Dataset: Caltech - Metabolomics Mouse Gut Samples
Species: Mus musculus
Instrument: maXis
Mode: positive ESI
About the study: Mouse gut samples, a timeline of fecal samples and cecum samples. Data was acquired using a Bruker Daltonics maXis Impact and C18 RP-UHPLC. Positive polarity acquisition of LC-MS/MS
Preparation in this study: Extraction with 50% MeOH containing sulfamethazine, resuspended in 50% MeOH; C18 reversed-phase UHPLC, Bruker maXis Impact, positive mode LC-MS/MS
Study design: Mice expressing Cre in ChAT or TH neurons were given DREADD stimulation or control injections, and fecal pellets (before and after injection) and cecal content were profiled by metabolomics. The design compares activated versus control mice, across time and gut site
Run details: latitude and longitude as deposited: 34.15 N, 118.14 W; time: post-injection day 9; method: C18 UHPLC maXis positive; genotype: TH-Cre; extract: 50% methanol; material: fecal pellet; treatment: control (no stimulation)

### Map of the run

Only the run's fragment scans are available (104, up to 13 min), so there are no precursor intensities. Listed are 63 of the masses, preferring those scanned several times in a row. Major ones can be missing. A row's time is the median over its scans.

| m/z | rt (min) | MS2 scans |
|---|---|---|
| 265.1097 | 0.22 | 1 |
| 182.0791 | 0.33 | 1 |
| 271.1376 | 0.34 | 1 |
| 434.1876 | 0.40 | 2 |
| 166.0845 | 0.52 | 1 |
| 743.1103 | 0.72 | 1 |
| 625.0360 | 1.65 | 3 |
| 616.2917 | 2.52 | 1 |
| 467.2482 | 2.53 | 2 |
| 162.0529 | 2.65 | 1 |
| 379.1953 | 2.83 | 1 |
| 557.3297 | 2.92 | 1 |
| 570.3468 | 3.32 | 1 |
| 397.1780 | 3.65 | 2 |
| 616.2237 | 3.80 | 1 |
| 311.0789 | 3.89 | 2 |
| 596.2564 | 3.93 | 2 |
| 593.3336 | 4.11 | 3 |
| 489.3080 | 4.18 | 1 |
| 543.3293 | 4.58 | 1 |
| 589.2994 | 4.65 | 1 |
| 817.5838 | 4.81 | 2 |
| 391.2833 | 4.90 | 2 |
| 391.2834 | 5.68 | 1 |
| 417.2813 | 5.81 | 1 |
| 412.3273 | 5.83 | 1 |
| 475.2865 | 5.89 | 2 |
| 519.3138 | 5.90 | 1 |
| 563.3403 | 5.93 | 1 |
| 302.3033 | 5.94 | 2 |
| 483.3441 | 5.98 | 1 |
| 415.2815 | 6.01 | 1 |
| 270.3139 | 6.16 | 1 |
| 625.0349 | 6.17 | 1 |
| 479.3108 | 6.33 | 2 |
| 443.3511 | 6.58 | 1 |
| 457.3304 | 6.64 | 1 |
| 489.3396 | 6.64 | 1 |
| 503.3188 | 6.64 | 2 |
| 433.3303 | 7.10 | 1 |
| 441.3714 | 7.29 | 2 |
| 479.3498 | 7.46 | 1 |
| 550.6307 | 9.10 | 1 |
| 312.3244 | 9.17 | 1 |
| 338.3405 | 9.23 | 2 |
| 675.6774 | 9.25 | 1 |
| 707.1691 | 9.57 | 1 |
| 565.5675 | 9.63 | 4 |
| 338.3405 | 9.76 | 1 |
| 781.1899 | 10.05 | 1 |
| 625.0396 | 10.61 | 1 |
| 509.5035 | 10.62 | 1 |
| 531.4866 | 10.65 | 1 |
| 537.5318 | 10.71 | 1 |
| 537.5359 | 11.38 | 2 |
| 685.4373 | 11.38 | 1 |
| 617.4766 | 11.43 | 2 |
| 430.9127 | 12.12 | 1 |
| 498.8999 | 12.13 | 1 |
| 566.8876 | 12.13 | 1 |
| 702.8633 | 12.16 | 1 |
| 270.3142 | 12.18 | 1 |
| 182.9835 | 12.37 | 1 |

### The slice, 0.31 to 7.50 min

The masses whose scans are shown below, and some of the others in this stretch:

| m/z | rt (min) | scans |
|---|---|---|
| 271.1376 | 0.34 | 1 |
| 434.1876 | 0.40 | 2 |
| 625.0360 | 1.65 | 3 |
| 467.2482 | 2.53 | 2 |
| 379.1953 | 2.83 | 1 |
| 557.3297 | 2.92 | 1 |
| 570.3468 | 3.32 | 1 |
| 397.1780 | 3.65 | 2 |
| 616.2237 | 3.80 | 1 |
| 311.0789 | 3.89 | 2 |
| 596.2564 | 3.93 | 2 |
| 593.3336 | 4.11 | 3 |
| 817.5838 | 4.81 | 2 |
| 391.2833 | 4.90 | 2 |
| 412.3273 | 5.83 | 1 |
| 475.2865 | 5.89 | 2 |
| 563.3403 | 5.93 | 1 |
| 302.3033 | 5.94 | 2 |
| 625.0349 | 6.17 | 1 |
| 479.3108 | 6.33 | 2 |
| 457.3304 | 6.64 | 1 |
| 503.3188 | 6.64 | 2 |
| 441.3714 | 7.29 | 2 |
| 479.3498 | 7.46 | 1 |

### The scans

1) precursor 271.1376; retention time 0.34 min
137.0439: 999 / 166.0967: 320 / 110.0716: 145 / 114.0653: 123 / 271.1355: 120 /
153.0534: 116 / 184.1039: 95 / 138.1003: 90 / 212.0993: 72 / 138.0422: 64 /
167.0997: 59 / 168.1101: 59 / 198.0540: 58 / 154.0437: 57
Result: Tentatively CC(=O)NC(CCCNc1nc(O)c(C)[nH]1)C(=O)O (C11H18N4O4, [M+H]+). Likely class: Carboxylic acids and derivatives.
Candidates for C11H18N4O4 [M+H]+, with the chance of each: CC(=O)NC(CCCNc1nc(O)c(C)[nH]1)C(=O)O 0.58 | not listed 0.42
Fragment ions: 114.0653 C4H8N3O+ | 137.0439 C5H5N4O+ | 138.1003 C7H12N3+ | 153.0534 C8H9O3+ | 166.0967 C8H12N3O+ | 212.0993 C9H14N3O3+ (loss of C2H5NO) | 271.1355 precursor

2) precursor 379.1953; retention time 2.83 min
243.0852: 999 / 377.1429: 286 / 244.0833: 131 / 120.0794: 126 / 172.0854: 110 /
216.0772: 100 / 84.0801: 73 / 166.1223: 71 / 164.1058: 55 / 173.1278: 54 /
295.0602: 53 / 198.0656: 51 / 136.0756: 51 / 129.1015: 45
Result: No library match. No confident formula. Small ions: 164.1058 C10H14NO+, 120.0794 C8H10N+, 84.0801 C5H10N+.

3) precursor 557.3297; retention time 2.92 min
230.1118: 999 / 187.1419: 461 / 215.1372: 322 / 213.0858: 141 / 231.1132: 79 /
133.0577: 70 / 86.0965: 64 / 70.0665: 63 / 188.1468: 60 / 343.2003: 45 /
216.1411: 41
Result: Ion C25H45N6O8+, likely [M+H]+ of C25H44N6O8; structure open. Likely class: Polypeptides.
Fragment ions: 86.0965 C5H12N+ | 187.1419 C9H19N2O2+ | 215.1372 C10H19N2O3+ | 230.1118 C9H16N3O4+

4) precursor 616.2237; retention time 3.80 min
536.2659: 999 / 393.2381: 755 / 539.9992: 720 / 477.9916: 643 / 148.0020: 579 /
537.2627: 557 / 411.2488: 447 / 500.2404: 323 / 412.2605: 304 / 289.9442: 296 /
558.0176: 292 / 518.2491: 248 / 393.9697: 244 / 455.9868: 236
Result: Ion C26H43NNaO10S2+, likely [M+Na]+ of C26H43NO10S2; structure open. Likely class: Steroids and steroid derivatives. This scan alone may not settle the call.
Fragment ions: 518.2491 C26H41NNaO6S+ (loss of H2O4S) | 537.2627 C26H42NaO10+ (loss of HNS2)

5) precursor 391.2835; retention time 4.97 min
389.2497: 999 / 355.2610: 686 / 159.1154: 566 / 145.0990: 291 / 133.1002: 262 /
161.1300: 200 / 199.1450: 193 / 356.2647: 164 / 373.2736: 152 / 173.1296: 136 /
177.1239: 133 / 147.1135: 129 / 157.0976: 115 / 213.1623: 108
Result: Ion C24H39O4+, likely [M+H]+ of C24H38O4; structure open.
Candidates for C24H38O4 [M+H]+, with the chance of each: 3beta,7beta-Dihydroxychol-5-en-24-oic Acid, CC(CCC(=O)O)C1CCC2C3C(O)C=C4CC(O)CCC4(C)C3CCC12C 0.06 | CC(CCC(=O)O)C1CCC2C3CC(=O)C4CC(O)CCC4(C)C3CCC12C 0.06 | not listed 0.88
Fragment ions: 133.1002 C10H13+ | 145.0990 C11H13+ | 159.1154 C12H15+ | 161.1300 C12H17+ | 173.1296 C13H17+ | 199.1450 C15H19+ | 213.1623 C16H21+ | 355.2610 C24H35O2+ (loss of 2 H2O)

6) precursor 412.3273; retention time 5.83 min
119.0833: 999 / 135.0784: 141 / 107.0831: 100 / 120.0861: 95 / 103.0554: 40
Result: Tentatively CCCCCCCCOCCOCCOCCOCCOCCOCCO (C20H42O7, [M+NH4]+). Likely class: Organooxygen compounds.
Candidates for C20H42O7 [M+NH4]+, with the chance of each: CCCCCCCCOCCOCCOCCOCCOCCOCCO 0.54 | not listed 0.46
Fragment ions: 119.0833 C9H11+ | 135.0784 C9H11O+

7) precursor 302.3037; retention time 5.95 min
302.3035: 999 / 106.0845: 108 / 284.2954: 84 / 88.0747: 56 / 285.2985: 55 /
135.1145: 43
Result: The ion is C18H40NO2+.
Fragment ions: 88.0747 C4H10NO+ | 106.0845 C4H12NO2+ | 135.1145 C10H15+ | 302.3035 precursor

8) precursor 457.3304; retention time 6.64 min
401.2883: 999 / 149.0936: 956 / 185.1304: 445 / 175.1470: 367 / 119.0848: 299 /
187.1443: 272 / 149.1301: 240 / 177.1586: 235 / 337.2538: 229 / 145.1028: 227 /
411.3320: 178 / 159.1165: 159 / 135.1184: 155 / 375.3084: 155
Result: The ion is C29H45O4+.

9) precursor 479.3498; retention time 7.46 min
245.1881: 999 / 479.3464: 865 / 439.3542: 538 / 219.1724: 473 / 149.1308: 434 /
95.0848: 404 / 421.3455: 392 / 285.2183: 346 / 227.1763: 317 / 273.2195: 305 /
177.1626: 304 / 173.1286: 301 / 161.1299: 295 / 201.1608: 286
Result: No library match. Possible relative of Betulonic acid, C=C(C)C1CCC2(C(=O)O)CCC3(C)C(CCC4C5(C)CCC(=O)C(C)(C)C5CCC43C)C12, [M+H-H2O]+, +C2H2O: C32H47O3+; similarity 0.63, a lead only. No confident formula. Small ions: 149.1308 C11H17+, 95.0848 C7H11+.

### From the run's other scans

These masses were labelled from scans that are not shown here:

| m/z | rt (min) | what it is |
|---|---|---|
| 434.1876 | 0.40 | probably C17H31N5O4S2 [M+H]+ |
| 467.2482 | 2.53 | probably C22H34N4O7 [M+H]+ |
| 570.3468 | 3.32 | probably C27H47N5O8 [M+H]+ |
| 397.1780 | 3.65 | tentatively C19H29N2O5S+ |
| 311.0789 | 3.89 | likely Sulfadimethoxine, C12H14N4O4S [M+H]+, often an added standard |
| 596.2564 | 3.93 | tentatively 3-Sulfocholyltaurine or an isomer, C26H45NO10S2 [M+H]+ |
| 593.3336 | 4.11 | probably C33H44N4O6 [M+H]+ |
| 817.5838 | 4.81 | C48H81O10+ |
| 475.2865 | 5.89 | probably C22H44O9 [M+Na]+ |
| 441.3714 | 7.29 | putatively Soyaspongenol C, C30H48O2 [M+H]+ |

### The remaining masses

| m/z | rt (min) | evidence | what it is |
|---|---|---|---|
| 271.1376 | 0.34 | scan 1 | tentatively CC(=O)NC(CCCNc1nc(O)c(C)[nH]1)C(=O)O, C11H18N4O4 [M+H]+ |
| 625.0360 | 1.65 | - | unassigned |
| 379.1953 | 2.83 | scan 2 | unassigned |
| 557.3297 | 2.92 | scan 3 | probably C25H44N6O8 [M+H]+ |
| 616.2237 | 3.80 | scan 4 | probably C26H43NO10S2 [M+Na]+ |
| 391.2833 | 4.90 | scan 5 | probably C24H38O4 [M+H]+ |
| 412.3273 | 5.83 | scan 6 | tentatively CCCCCCCCOCCOCCOCCOCCOCCOCCO, C20H42O7 [M+NH4]+, usually a lab contaminant |
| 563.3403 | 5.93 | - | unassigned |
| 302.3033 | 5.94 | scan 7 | C18H40NO2+ |
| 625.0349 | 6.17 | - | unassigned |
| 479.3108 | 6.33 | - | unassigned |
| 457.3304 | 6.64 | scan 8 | probably C29H45O4+ |
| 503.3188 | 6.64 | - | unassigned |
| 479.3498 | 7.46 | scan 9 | unassigned |